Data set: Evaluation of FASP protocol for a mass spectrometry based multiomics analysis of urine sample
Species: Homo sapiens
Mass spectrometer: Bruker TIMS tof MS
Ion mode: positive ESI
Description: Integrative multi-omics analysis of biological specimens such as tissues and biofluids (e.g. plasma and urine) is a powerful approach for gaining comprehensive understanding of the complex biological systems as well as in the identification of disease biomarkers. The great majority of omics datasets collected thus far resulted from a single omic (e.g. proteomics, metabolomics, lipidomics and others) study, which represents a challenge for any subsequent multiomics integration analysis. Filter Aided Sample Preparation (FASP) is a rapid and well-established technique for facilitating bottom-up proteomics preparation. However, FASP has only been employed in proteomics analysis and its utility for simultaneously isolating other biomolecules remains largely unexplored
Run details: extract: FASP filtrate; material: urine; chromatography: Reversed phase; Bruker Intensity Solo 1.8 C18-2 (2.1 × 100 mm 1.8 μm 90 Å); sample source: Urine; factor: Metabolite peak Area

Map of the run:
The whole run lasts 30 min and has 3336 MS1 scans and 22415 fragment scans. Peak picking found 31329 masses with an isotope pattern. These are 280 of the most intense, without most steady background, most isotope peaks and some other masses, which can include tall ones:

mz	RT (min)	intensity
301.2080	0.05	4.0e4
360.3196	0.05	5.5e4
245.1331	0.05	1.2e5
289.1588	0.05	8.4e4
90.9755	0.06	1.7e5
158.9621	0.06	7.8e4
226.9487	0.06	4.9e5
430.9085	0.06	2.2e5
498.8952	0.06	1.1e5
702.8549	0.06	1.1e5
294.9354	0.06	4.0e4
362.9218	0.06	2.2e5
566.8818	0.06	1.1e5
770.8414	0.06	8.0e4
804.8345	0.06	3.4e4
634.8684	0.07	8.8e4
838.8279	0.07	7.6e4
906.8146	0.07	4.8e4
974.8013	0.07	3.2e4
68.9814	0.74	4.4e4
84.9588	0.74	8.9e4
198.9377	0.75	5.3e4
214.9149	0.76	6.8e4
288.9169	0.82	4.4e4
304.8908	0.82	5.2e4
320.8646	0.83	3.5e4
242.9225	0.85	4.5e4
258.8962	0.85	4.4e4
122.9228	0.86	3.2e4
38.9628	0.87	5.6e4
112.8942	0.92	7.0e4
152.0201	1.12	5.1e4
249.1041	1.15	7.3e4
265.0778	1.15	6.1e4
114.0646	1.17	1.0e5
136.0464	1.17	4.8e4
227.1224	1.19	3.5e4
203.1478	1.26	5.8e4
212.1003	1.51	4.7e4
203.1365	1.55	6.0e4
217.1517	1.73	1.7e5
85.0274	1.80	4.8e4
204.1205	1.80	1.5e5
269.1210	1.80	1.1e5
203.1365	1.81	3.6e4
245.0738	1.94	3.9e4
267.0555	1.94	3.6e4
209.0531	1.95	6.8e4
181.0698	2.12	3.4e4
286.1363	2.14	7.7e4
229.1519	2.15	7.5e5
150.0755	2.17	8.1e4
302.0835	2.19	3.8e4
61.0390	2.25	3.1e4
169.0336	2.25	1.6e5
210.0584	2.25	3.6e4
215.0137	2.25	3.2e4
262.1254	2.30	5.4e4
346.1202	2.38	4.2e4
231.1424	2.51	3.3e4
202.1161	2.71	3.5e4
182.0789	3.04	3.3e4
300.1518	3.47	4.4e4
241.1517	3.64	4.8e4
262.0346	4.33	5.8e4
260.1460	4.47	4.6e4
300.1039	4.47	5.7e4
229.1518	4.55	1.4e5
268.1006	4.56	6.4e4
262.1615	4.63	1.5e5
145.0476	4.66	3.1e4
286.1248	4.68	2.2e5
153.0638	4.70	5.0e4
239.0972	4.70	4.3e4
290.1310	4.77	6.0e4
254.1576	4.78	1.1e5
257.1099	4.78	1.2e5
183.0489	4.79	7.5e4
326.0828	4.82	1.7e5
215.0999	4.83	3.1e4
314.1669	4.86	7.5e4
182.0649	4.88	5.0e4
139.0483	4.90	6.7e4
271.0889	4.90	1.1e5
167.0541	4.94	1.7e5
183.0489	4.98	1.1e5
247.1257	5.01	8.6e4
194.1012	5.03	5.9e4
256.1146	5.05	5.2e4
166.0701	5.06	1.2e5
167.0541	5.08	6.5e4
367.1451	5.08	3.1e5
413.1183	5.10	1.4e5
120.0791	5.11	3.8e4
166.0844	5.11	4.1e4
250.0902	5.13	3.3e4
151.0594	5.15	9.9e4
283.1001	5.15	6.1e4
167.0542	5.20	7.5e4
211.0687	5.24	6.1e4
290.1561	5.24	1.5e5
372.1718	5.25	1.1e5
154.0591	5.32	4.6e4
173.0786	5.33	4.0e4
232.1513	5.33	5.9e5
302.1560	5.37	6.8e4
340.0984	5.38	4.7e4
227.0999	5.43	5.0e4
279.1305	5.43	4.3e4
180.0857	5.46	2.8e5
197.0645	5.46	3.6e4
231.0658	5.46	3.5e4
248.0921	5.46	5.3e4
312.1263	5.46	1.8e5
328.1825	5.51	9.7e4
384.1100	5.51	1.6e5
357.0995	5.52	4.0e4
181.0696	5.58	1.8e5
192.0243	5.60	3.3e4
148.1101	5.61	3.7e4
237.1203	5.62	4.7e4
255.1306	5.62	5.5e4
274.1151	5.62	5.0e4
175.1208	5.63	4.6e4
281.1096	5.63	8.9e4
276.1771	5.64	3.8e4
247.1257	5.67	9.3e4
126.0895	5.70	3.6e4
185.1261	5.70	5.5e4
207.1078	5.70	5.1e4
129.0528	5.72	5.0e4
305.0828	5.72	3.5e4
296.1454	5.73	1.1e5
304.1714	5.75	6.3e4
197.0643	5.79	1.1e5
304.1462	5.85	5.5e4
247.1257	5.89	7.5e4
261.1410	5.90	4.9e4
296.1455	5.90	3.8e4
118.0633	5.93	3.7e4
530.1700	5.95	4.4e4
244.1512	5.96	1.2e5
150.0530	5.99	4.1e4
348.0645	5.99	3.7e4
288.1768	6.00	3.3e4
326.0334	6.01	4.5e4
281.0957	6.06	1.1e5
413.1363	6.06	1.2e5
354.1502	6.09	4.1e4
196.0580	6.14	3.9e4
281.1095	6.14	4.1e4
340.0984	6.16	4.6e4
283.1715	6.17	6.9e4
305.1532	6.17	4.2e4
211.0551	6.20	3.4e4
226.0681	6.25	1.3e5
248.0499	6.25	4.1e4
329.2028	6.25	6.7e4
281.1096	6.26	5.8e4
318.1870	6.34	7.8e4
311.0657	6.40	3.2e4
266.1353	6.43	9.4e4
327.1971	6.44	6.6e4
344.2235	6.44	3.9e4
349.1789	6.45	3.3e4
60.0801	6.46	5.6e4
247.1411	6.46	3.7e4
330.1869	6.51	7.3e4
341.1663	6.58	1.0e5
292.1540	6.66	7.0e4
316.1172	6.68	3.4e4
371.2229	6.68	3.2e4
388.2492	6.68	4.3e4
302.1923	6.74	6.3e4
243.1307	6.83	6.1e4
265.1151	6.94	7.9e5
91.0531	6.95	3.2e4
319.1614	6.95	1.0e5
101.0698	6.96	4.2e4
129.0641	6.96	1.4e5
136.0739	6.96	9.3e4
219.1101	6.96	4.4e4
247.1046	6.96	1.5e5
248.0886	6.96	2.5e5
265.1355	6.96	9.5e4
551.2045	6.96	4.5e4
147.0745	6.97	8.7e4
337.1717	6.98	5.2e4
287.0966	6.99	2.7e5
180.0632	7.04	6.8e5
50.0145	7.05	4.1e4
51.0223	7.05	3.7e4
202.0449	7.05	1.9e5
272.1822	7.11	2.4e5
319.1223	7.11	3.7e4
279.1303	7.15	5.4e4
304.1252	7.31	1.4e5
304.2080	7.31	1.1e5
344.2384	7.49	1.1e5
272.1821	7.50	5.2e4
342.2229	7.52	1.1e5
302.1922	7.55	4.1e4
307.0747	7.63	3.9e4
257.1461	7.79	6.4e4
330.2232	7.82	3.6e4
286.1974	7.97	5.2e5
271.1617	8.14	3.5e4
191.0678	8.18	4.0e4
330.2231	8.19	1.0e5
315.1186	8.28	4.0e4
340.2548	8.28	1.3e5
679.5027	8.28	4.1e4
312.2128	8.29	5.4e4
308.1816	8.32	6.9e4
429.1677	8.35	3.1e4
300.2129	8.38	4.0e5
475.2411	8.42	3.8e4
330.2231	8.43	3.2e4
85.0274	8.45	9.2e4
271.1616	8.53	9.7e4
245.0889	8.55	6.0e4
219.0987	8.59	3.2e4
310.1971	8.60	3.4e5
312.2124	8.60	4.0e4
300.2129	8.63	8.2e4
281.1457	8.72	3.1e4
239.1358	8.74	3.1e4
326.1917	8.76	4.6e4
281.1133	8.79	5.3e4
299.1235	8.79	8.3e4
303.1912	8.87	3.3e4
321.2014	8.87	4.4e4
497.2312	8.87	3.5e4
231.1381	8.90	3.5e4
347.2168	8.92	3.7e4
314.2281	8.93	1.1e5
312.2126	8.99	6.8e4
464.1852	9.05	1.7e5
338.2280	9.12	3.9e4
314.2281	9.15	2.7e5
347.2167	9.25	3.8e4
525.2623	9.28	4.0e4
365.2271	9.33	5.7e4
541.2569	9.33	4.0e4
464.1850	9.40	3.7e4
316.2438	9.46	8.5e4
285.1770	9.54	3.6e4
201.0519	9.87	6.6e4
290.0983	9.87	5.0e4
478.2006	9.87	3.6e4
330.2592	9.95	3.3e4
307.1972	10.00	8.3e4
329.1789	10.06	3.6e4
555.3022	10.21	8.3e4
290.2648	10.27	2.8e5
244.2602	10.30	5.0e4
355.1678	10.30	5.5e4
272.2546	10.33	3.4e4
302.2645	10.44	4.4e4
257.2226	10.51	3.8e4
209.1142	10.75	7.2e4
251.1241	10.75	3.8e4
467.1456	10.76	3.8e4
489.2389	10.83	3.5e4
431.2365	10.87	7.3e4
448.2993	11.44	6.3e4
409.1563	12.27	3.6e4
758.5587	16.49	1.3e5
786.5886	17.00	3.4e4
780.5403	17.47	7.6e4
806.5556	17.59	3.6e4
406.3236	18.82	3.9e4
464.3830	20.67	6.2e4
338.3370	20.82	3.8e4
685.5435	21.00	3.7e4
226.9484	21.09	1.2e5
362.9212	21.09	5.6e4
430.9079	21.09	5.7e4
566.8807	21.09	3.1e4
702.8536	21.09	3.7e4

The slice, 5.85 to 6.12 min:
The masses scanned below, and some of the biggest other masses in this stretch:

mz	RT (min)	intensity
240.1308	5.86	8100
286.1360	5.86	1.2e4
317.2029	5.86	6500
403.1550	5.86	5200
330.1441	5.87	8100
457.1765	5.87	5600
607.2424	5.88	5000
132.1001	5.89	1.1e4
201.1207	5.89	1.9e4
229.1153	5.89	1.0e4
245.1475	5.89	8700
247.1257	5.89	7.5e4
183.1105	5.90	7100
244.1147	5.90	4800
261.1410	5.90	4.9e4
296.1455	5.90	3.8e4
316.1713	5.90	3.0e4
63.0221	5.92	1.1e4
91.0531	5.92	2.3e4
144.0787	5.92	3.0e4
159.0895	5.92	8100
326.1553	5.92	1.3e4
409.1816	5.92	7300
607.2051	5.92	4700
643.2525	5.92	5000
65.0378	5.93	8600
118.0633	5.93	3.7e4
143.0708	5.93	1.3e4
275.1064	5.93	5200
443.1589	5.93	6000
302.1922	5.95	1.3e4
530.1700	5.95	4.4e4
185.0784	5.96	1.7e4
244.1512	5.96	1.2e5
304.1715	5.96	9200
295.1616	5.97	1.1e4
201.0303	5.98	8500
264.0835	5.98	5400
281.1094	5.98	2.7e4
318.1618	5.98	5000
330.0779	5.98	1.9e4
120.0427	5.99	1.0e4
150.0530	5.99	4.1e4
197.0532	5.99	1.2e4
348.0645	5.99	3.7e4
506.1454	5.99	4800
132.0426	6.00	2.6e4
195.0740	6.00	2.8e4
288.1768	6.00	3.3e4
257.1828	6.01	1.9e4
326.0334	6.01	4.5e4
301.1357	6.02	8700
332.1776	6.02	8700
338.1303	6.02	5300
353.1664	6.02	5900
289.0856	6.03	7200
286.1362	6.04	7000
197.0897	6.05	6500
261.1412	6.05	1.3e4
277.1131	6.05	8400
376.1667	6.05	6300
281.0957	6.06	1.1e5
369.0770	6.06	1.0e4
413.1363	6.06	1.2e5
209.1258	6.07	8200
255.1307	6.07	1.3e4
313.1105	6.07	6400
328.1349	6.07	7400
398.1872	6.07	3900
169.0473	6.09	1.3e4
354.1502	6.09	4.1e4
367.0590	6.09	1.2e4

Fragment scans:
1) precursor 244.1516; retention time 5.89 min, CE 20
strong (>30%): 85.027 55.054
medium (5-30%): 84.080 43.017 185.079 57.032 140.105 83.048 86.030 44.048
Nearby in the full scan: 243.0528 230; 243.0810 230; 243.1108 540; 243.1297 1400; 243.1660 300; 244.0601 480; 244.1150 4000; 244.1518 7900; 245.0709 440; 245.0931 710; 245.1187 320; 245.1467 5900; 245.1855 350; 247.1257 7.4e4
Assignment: Level 3: CAR 5:1 | C12H21NO4 | [M+H]+. The chain is known only by its carbons and double bonds.
Peaks: m/z 43.017 C2H3O+; m/z 44.048 C2H6N+; m/z 55.054 C4H7+; m/z 57.032 C3H5O+; m/z 83.048 C5H7O+; m/z 84.080 C5H10N+; m/z 85.027 C4H5O2+; m/z 140.105 C8H14NO+; m/z 185.079 C9H13O4+ loss of C3H9N

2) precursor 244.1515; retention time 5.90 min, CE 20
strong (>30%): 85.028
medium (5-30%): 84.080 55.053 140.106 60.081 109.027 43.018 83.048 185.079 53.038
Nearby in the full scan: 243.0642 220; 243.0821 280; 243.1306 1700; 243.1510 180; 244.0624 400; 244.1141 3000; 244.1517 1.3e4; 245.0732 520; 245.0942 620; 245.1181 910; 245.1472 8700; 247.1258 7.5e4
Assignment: CAR 5:1, C12H21NO4, [M+H]+; acylcarnitine by its class-specific fragments. Double-bond position and branching are not determined.
Peaks: m/z 43.018 C2H3O+; m/z 53.038 C4H5+; m/z 55.053 C4H7+; m/z 60.081 C3H10N+; m/z 83.048 C5H7O+; m/z 84.080 C5H10N+; m/z 85.028 C4H5O2+; m/z 109.027 C6H5O2+; m/z 140.106 C8H14NO+; m/z 185.079 C9H13O4+ loss of C3H9N

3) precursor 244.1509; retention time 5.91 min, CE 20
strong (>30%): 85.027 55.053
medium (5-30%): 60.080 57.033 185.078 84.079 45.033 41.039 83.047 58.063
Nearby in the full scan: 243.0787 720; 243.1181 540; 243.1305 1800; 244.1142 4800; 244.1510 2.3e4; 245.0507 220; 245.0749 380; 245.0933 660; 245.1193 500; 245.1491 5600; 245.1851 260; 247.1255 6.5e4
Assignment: Composition C12H22NO4+; not identified further. Estimated probability 0.99. Likely class: Fatty Acyls.
Peaks: m/z 41.039 C3H5+; m/z 45.033 C2H5O+; m/z 55.053 C4H7+; m/z 57.033 C3H5O+; m/z 58.063 C3H8N+; m/z 60.080 C3H10N+; m/z 84.079 C5H10N+; m/z 85.027 C4H5O2+; m/z 185.078 C9H13O4+ loss of C3H9N

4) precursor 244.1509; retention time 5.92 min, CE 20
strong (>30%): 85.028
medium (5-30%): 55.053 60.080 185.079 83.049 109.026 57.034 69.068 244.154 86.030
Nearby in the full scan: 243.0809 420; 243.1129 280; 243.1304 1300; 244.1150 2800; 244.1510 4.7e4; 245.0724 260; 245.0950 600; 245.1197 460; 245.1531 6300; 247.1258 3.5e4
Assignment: Composition C12H22NO4+; not identified further. Estimated probability 0.99. Likely class: Fatty Acyls.
Peaks: m/z 55.053 C4H7+; m/z 57.034 C3H5O+; m/z 60.080 C3H10N+; m/z 69.068 C5H9+; m/z 83.049 C5H7O+; m/z 85.028 C4H5O2+; m/z 109.026 C6H5O2+; m/z 185.079 C9H13O4+ loss of C3H9N; m/z 244.154 precursor

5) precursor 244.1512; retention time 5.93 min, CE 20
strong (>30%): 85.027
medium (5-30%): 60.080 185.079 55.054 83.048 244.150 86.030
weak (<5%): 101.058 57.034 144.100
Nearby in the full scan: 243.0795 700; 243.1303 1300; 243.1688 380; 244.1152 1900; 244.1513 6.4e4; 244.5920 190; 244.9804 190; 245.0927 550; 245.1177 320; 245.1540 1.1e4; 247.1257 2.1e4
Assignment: Composition C12H22NO4+; not identified further. Estimated probability 0.99.
Peaks: m/z 55.054 C4H7+; m/z 57.034 C3H5O+; m/z 60.080 C3H10N+; m/z 83.048 C5H7O+; m/z 85.027 C4H5O2+; m/z 101.058 C5H9O2+; m/z 144.100 C7H14NO2+; m/z 185.079 C9H13O4+ loss of C3H9N

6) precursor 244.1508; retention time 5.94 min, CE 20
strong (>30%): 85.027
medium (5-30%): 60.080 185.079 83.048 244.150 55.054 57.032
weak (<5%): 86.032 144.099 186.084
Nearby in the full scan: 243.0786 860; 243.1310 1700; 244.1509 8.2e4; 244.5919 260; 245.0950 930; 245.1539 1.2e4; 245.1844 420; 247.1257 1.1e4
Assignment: Composition C12H22NO4+; not identified further. Estimated probability 1.00. Likely class: Fatty Acyls.
Peaks: m/z 55.054 C4H7+; m/z 57.032 C3H5O+; m/z 60.080 C3H10N+; m/z 83.048 C5H7O+; m/z 85.027 C4H5O2+; m/z 185.079 C9H13O4+ loss of C3H9N

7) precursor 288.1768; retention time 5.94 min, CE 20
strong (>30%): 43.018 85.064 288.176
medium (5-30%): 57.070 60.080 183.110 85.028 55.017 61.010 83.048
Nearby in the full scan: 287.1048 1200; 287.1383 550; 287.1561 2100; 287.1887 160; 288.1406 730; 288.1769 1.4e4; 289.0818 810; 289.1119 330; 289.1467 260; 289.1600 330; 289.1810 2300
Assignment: Best ion formula, uncertain: C14H26NO5+. A better scan would help confirm this. Estimated probability 0.73.
Peaks: m/z 43.018 C2H3O+; m/z 55.017 C3H3O+; m/z 57.070 C4H9+; m/z 60.080 C3H10N+; m/z 83.048 C5H7O+; m/z 85.028 C4H5O2+; m/z 85.064 C5H9O+; m/z 288.176 precursor

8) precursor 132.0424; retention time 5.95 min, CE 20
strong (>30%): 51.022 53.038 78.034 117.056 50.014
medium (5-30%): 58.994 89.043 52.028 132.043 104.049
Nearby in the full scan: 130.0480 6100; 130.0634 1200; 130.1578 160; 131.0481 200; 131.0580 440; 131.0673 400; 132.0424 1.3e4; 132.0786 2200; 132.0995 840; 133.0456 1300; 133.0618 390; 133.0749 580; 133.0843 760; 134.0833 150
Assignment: Best ion formula, uncertain: C8H6NO+.

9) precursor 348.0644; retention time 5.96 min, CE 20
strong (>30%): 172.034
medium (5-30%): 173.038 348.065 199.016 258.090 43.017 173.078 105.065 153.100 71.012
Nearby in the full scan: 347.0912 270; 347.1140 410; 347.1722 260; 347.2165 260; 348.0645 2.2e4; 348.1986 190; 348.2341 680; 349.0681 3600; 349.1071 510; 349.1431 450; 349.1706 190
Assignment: Losses from the precursor: C6H8O6 to 172.034. Low-mass fragments fit 71.012 C3H3O2+, 43.017 C2H3O+.

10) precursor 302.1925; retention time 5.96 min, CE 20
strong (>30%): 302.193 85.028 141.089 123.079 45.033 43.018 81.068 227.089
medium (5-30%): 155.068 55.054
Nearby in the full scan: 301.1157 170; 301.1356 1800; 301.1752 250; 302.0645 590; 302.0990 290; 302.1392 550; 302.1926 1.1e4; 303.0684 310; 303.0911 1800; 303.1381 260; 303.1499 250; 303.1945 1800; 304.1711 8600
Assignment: acylcarnitine; CAR 8:1;O; C15H27NO5; [M+H]+.
Peaks: m/z 43.018 C2H3O+; m/z 45.033 C2H5O+; m/z 55.054 C4H7+; m/z 81.068 C6H9+; m/z 85.028 C4H5O2+; m/z 123.079 C8H11O+; m/z 141.089 C8H13O2+; m/z 155.068 C8H11O3+; m/z 302.193 precursor

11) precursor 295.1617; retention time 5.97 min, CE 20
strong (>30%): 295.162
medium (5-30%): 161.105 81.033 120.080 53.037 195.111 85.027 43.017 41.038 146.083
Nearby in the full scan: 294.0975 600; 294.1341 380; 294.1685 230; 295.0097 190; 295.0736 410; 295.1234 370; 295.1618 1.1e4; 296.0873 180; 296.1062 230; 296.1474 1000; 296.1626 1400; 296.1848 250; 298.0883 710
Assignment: Ranked ion formulas (unconfirmed): C15H23N2O4+, score 0.67. The first would be C15H22N2O4 as [M+H]+. If C15H23N2O4+: assigned ions: 195.111 C10H15N2O2+, 161.105 C10H13N2+, 120.080 C8H10N+, 85.027 C4H5O2+, 81.033 C5H5O+, 53.037 C4H5+, 43.017 C2H3O+, 41.038 C3H5+.

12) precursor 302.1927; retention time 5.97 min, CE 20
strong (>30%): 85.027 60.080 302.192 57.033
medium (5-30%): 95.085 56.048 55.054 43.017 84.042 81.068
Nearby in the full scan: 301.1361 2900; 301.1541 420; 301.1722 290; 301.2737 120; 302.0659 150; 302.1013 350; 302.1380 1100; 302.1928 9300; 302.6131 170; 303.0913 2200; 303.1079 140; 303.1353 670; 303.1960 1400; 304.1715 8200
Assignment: Level 3: CAR 8:1;O | C15H27NO5 | [M+H]+. Only the carbons, unsaturation and extra oxygens of the chain are known.
Peaks: m/z 43.017 C2H3O+; m/z 55.054 C4H7+; m/z 56.048 C3H6N+; m/z 57.033 C3H5O+; m/z 60.080 C3H10N+; m/z 81.068 C6H9+; m/z 85.027 C4H5O2+; m/z 95.085 C7H11+; m/z 302.192 precursor

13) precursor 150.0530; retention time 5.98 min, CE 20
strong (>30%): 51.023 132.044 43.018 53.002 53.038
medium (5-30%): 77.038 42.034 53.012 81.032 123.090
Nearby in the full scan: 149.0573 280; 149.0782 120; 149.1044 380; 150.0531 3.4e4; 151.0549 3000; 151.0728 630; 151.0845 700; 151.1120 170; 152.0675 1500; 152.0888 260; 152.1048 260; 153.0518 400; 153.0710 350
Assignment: Best ion formula, uncertain: C8H8NO2+. A better scan would help confirm this. Estimated probability 0.77.
Peaks: m/z 42.034 C2H4N+; m/z 43.018 C2H3O+; m/z 51.023 C4H3+ loss of C4H5NO2; m/z 53.002 C3HO+ loss of C5H7NO; m/z 53.038 C4H5+ loss of C4H3NO2; m/z 77.038 C6H5+ loss of C2H3NO2; m/z 81.032 C5H5O+ loss of C3H3NO; m/z 132.044 C8H6NO+ loss of H2O

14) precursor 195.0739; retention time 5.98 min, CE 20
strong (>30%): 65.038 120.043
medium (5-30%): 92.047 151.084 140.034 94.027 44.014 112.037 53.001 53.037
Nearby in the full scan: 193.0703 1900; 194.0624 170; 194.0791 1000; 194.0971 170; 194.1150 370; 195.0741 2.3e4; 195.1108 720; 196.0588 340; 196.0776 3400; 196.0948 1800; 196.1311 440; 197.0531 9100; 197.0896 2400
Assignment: Likely formula C9H10N2O3 ([M+H]+, ion C9H11N2O3+). Estimated probability 0.92.
Peaks: m/z 44.014 CH2NO+; m/z 53.001 C3HO+; m/z 53.037 C4H5+; m/z 65.038 C5H5+; m/z 94.027 C5H4NO+; m/z 120.043 C7H6NO+ loss of C2H5NO2; m/z 140.034 C6H6NO3+ loss of C3H5N; m/z 151.084 C8H11N2O+ loss of CO2
Ranked candidates for C9H10N2O3 [M+H]+: 4-Aminohippuric acid, Nc1ccc(C(=O)NCC(=O)O)cc1: 37%; other: 63%

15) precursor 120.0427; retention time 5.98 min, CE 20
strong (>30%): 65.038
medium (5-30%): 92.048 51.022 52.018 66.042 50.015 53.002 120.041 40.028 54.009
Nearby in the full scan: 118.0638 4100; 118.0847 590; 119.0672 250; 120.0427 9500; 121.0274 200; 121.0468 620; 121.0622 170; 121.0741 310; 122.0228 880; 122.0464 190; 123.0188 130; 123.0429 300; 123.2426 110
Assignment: Elutes with scan 14, whose fragments include this mass, so it may be a piece formed before the scan. From this scan alone: Likely formula C7H5NO ([M+H]+, ion C7H6NO+). Estimated probability 0.86.
Peaks: m/z 51.022 C4H3+ loss of C3H3NO; m/z 52.018 C3H2N+ loss of C4H4O; m/z 53.002 C3HO+ loss of C4H5N; m/z 65.038 C5H5+ loss of C2HNO; m/z 92.048 C6H6N+ loss of CO
Ranked candidates: Benzisoxazole, c1ccc2oncc2c1 as [M+H]+: 9%; Benzoxazole, c1ccc2ocnc2c1 as [M+H]+: 9%; Anthranil, c1ccc2nocc2c1 as [M+H]+: 6%; 2-Aminobenzoic acid, Nc1ccccc1C(=O)O as [M+H-H2O]+: 3%; other: 73%

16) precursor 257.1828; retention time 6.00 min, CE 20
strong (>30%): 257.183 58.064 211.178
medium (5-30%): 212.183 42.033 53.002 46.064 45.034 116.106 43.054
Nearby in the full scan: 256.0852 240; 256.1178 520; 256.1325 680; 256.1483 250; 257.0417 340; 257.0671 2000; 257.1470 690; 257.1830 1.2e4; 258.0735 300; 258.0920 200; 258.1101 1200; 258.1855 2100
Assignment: Best ion formula, uncertain: C13H25N2O3+. A better scan would help confirm this. Estimated probability 0.84.
Peaks: m/z 42.033 C2H4N+; m/z 43.054 C3H7+; m/z 45.034 C2H5O+; m/z 46.064 C2H8N+; m/z 53.002 C3HO+; m/z 58.064 C3H8N+; m/z 116.106 C6H14NO+; m/z 211.178 C12H23N2O+ loss of CH2O2; m/z 257.183 precursor

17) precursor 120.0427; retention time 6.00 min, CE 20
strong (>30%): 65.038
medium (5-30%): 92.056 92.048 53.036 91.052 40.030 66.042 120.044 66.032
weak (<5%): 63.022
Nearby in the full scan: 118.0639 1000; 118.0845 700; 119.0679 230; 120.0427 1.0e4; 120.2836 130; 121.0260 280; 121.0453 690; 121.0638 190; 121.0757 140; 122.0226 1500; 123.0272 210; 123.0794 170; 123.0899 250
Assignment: Comes out with scan 14, which has this ion among its fragments, so it may be a piece formed before the scan. Going by this scan only: Composition C7H6NO+; not identified further. May be an in-source fragment. Estimated probability 0.96.
Peaks: m/z 53.036 C4H5+ loss of C3HNO; m/z 63.022 C5H3+ loss of C2H3NO; m/z 65.038 C5H5+ loss of C2HNO; m/z 66.032 C4H4N+ loss of C3H2O; m/z 92.048 C6H6N+ loss of CO; m/z 120.044 precursor

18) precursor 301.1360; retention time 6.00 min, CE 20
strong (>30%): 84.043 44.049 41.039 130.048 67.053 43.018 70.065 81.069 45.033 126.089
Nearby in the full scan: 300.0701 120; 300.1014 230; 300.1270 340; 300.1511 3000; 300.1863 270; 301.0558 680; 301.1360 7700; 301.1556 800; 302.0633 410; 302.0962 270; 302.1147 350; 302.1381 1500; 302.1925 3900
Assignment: Best ion formula, uncertain: C13H21N2O6+. A better scan would help confirm this. Estimated probability 0.71.
Peaks: m/z 41.039 C3H5+; m/z 43.018 C2H3O+; m/z 44.049 C2H6N+; m/z 45.033 C2H5O+; m/z 67.053 C5H7+; m/z 70.065 C4H8N+; m/z 81.069 C6H9+; m/z 84.043 C4H6NO+; m/z 126.089 C7H12NO+; m/z 130.048 C5H8NO3+

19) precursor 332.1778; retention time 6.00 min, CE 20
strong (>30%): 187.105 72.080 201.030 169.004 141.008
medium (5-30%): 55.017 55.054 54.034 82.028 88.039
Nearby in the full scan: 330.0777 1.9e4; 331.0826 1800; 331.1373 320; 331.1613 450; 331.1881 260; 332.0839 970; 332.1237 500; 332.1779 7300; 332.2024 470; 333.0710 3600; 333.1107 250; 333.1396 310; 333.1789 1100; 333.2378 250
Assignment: Likely formula C14H25N3O6 ([M+H]+, ion C14H26N3O6+). Estimated probability 0.91.
Peaks: m/z 54.034 C3H4N+; m/z 55.017 C3H3O+; m/z 55.054 C4H7+; m/z 72.080 C4H10N+; m/z 82.028 C4H4NO+; m/z 88.039 C3H6NO2+; m/z 187.105 C8H15N2O3+

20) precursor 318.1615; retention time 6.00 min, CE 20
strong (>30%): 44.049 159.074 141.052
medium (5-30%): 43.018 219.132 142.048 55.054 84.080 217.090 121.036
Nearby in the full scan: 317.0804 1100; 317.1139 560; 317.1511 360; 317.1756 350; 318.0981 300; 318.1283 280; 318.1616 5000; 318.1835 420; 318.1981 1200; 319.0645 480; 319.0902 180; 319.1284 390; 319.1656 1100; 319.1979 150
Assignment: Best ion formula, uncertain: C13H24N3O6+. Another ion of the same compound would help confirm this. Estimated probability 0.55.
Peaks: m/z 43.018 C2H3O+; m/z 44.049 C2H6N+; m/z 55.054 C4H7+; m/z 84.080 C5H10N+; m/z 142.048 C6H8NO3+; m/z 159.074 C6H11N2O3+; m/z 219.132 C9H19N2O4+ loss of C4H5NO2

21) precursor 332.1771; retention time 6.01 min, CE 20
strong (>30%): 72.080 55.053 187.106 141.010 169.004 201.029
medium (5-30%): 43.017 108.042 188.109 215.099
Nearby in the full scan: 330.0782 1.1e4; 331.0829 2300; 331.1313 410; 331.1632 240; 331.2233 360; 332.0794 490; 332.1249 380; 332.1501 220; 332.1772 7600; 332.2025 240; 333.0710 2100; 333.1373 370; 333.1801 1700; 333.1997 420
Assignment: Likely formula C14H25N3O6 ([M+H]+, ion C14H26N3O6+). Estimated probability 0.90.
Peaks: m/z 43.017 C2H3O+; m/z 55.053 C4H7+; m/z 72.080 C4H10N+; m/z 187.106 C8H15N2O3+; m/z 215.099 C9H15N2O4+

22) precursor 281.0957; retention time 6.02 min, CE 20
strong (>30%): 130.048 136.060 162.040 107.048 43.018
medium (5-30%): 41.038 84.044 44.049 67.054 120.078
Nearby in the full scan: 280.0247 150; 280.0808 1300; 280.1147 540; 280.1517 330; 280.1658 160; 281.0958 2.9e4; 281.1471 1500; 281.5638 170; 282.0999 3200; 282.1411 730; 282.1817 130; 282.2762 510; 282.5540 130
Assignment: Composition C10H13N6O4+; not identified further. A better scan would help confirm this. Estimated probability 0.91.
Peaks: m/z 41.038 C3H5+; m/z 43.018 C2H3O+; m/z 44.049 C2H6N+; m/z 67.054 C5H7+; m/z 84.044 C4H6NO+; m/z 130.048 C5H8NO3+; m/z 162.040 C6H4N5O+
Ranked candidates for C10H12N6O4 [M+H]+: 3-hydroxy-2-(7H-purin-6-ylcarbamoylamino)butanoic acid, CC(O)C(NC(=O)Nc1ncnc2nc[nH]c12)C(=O)O: 24%; 5-(6-aminopurin-9-yl)-3,4-dihydroxyoxolane-2-carboxamide, NC(=O)C1OC(n2cnc3c(N)ncnc32)C(O)C1O: 12%; 2-(6-diazenylpurin-9-yl)-5-(hydroxymethyl)oxolane-3,4-diol, N=Nc1ncnc2c1ncn2C1OC(CO)C(O)C1O: 3%; CC(O)C(NC(=O)Nc1ncnc2[nH]ncc12)C(=O)O: 3%; other: 58%

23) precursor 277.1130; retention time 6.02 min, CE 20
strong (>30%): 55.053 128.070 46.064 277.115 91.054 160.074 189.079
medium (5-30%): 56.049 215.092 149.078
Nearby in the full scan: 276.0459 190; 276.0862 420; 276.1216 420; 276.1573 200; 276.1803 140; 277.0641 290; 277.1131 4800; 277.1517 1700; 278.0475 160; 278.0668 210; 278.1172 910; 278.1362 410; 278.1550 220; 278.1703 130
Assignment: Composition C12H18N2NaO4+; not identified further. Another ion of the same compound would help confirm this. Estimated probability 0.91.
Peaks: m/z 46.064 C2H8N+; m/z 55.053 C4H7+; m/z 56.049 C3H6N+; m/z 91.054 C7H7+; m/z 128.070 C6H10NO2+; m/z 277.115 precursor

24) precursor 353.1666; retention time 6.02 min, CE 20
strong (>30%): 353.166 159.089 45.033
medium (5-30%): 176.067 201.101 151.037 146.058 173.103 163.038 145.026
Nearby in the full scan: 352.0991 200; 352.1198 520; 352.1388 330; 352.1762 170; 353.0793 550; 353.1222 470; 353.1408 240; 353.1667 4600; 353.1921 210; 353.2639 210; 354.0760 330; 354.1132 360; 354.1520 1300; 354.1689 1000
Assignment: Ranked ion formulas (unconfirmed): C17H25N2O6+, score 0.11. Losses from the precursor: C6H12O6 to 173.103. Low-mass fragments fit 45.033 C2H5O+.

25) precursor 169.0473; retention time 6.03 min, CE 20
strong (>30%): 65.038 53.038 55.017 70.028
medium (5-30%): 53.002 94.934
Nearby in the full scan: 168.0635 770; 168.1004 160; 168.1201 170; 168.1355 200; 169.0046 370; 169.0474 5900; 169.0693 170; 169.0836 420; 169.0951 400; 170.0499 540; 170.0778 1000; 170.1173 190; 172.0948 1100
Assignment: Best ion formula, uncertain: C8H9O4+. Estimated probability 0.67.
Peaks: m/z 53.002 C3HO+; m/z 53.038 C4H5+; m/z 55.017 C3H3O+; m/z 65.038 C5H5+
Ranked candidates for C8H8O4 [M+H]+: O=C(O)COc1ccc(O)cc1: 11%; 6-(hydroxymethyl)-1,3-benzodioxol-4-ol, OCc1cc(O)c2c(c1)OCO2: 3%; other: 86%

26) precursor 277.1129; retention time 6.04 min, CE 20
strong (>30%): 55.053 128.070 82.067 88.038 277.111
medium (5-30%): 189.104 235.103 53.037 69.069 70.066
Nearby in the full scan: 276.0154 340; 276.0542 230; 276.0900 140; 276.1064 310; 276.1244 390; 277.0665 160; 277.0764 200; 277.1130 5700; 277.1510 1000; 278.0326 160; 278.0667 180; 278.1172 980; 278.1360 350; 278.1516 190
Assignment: Losses from the precursor: C2H2O to 235.103. Low-mass fragments fit 88.038 C3H6NO2+, 82.067 C5H8N+, 70.066 C4H8N+, 69.069 C5H9+, 55.053 C4H7+.

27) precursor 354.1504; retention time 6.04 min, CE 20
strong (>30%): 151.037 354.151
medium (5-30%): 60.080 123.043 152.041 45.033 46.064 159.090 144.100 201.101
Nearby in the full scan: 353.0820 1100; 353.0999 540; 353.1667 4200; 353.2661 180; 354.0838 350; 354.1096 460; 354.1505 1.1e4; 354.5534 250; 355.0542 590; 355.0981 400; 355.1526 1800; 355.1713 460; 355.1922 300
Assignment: Composition C17H24NO7+; not identified further. Estimated probability 0.96.
Peaks: m/z 45.033 C2H5O+; m/z 46.064 C2H8N+; m/z 60.080 C3H10N+; m/z 123.043 C7H7O2+; m/z 144.100 C7H14NO2+; m/z 151.037 C8H7O3+; m/z 354.151 precursor

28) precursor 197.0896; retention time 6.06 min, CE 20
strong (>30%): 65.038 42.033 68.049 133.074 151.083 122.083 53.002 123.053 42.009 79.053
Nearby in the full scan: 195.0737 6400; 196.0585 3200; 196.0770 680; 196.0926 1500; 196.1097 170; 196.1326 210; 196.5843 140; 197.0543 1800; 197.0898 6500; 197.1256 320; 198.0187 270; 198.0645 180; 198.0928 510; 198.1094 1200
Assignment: Ranked ion formulas (unconfirmed): C9H13N2O3+, score 0.71. The first would be C9H12N2O3 as [M+H]+. If C9H13N2O3+: fragment formulas: 133.074 C8H9N2+, 79.053 C6H7+, 68.049 C4H6N+, 65.038 C5H5+, 53.002 C3HO+, 42.033 C2H4N+. Losses from the precursor: CH2O2 to 151.083, CH2O2 + H2O to 133.074, C5H7NO3 to 68.049.

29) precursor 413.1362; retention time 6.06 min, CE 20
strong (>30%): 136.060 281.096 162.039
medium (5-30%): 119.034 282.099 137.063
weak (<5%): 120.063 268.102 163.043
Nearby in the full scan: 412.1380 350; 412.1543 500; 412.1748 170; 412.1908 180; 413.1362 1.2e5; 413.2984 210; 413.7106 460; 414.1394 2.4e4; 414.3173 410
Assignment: Likely N6-Threonylcarbamoyladenosine, CC(O)C(NC(=O)Nc1ncnc2c1ncn2C1OC(CO)C(O)C1O)C(=O)O (C15H20N6O8, [M+H]+). Estimated probability 0.75.
Ranked candidates for C15H20N6O8 [M+H]+: N6-Threonylcarbamoyladenosine, CC(O)C(NC(=O)Nc1ncnc2c1ncn2C1OC(CO)C(O)C1O)C(=O)O: 75%; other: 25%

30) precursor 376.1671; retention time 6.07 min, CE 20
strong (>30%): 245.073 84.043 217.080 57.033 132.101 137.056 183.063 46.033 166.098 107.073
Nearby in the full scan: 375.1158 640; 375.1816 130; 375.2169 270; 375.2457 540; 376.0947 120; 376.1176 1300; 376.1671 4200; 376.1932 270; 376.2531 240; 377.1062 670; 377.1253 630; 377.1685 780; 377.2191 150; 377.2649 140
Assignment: Ranked ion formulas (unconfirmed): C19H26N3O3S+, score 0.39. Low-mass fragments fit 57.033 C3H5O+.

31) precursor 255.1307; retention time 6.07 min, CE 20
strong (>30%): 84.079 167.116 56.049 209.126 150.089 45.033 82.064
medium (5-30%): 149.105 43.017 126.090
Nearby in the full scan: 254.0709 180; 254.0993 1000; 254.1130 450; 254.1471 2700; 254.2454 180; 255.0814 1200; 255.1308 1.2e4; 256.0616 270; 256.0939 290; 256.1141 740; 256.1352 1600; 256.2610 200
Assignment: Composition C12H19N2O4+; not identified further. A better scan would help confirm this. Estimated probability 0.95.
Peaks: m/z 43.017 C2H3O+; m/z 45.033 C2H5O+; m/z 56.049 C3H6N+; m/z 82.064 C5H8N+; m/z 84.079 C5H10N+; m/z 126.090 C7H12NO+; m/z 149.105 C9H13N2+; m/z 150.089 C9H12NO+; m/z 167.116 C9H15N2O+ loss of C3H4O3; m/z 209.126 C11H17N2O2+ loss of CH2O2

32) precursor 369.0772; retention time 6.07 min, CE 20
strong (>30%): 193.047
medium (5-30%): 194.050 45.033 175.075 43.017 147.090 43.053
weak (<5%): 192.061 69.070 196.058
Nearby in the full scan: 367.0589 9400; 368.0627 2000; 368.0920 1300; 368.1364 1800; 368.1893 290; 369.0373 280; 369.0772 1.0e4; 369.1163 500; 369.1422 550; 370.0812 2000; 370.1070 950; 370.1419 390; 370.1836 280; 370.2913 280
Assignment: Best ion formula, uncertain: C16H17O10+. A better scan would help confirm this. Estimated probability 0.79.
Peaks: m/z 43.017 C2H3O+; m/z 43.053 C3H7+; m/z 45.033 C2H5O+; m/z 69.070 C5H9+; m/z 175.075 C11H11O2+; m/z 193.047 C10H9O4+
Ranked candidates for C16H16O10 [M+H]+: Cc1cc(=O)oc2c(OC3OC(C(=O)O)C(O)C(O)C3O)c(O)ccc12: 7%; O=C(O)C1OC(Oc2ccc3cc(CO)oc(=O)c3c2)C(O)C(O)C1O: 4%; other: 89%

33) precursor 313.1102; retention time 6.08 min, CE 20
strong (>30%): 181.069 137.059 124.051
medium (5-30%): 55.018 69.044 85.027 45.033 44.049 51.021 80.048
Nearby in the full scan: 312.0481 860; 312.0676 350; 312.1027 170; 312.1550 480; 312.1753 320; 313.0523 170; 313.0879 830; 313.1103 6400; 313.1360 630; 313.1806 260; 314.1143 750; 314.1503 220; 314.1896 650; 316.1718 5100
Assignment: Ranked ion formulas (unconfirmed): C16H17N4OS+, score 0.32. Losses from the precursor: C5H8O4 to 181.069. Low-mass fragments fit 69.044 C3H5N2+, 55.018 C3H3O+, 45.033 C2H5O+, 44.049 C2H6N+.

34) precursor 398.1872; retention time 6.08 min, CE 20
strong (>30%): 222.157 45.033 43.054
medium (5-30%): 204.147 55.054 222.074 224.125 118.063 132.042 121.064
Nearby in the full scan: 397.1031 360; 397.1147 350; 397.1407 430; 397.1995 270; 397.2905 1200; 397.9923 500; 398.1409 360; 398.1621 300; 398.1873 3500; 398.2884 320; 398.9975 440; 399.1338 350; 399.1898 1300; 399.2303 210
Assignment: Losses from the precursor: C6H8O6 to 222.157. Low-mass fragments fit 55.054 C4H7+, 45.033 C2H5O+, 43.054 C3H7+.

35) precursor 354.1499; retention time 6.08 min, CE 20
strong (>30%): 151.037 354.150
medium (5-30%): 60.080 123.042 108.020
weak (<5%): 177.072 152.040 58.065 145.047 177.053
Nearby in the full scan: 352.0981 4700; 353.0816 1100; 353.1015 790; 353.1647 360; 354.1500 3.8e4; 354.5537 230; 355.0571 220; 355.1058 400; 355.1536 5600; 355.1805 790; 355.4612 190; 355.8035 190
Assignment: Likely formula C17H23NO7 ([M+H]+, ion C17H24NO7+). Estimated probability 0.72.
Peaks: m/z 60.080 C3H10N+; m/z 123.042 C7H7O2+; m/z 151.037 C8H7O3+; m/z 354.150 precursor

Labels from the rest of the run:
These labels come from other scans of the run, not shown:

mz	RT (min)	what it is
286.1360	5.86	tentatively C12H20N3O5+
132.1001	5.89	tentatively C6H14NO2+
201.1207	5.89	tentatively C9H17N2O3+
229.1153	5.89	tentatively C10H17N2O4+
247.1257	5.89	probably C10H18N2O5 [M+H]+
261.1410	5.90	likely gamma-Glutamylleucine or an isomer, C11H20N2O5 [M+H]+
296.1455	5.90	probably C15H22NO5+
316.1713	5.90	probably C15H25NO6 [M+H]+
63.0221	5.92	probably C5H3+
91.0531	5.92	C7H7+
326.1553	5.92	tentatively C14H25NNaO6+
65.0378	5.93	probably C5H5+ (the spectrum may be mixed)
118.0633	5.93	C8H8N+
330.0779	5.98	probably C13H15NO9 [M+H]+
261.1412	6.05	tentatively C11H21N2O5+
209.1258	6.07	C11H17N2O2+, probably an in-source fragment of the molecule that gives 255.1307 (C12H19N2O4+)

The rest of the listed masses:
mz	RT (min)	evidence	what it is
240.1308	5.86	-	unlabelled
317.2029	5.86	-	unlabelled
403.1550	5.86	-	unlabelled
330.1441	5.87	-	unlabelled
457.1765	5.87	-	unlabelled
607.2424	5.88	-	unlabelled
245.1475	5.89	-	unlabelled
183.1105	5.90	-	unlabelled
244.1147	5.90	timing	probably [M+H-NH3]+ of the molecule that gives 261.1410 (likely gamma-Glutamylleucine or an isomer)
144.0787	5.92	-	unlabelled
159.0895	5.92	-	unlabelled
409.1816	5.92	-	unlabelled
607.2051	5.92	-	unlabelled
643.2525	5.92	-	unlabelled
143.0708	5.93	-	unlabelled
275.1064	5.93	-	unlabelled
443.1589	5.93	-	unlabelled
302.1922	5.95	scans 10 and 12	CAR 8:1;O, C15H27NO5 [M+H]+
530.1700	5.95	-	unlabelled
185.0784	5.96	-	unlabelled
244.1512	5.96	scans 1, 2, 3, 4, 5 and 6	CAR 5:1, C12H21NO4 [M+H]+
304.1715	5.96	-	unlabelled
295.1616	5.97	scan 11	unlabelled
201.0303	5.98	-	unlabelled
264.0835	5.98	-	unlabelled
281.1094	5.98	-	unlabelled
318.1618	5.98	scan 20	tentatively C13H24N3O6+
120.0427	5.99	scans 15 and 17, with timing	C7H6NO+, probably an in-source fragment of the molecule that gives 195.0740 (C9H10N2O3)
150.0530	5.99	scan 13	tentatively C8H8NO2+
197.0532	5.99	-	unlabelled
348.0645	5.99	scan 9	unlabelled
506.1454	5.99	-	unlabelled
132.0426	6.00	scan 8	tentatively C8H6NO+
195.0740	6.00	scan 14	probably C9H10N2O3 [M+H]+
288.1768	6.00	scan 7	tentatively C14H26NO5+
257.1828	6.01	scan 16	tentatively C13H25N2O3+
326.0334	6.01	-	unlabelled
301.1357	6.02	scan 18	tentatively C13H21N2O6+
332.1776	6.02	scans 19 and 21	probably C14H25N3O6 [M+H]+
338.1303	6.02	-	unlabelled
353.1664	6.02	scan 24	unlabelled
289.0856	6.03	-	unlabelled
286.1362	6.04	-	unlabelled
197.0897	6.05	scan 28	unlabelled
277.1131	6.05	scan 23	probably C12H18N2NaO4+
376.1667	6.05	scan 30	unlabelled
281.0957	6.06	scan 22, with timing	C10H13N6O4+, probably an in-source fragment of the molecule that gives 413.1363 (likely N6-Threonylcarbamoyladenosine)
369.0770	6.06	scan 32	tentatively C16H17O10+
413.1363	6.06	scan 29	likely N6-Threonylcarbamoyladenosine, C15H20N6O8 [M+H]+
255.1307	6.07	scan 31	probably C12H19N2O4+
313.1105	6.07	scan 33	unlabelled
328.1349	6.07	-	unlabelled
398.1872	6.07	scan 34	unlabelled
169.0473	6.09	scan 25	tentatively C8H9O4+
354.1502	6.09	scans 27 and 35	probably C17H23NO7 [M+H]+
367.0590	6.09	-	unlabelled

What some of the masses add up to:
- At 5.90 min, 2 masses probably come from one molecule, likely gamma-Glutamylleucine or an isomer (C11H20N2O5): 261.1410 [M+H]+ and 244.1147 [M+H-NH3]+.
- At 6.00 min, 2 masses probably come from one molecule, C9H10N2O3: 195.0740 [M+H]+ and 120.0427 fragment.
- At 6.06 min, 2 masses probably come from one molecule, likely N6-Threonylcarbamoyladenosine (C15H20N6O8): 413.1363 [M+H]+ and 281.0957 fragment.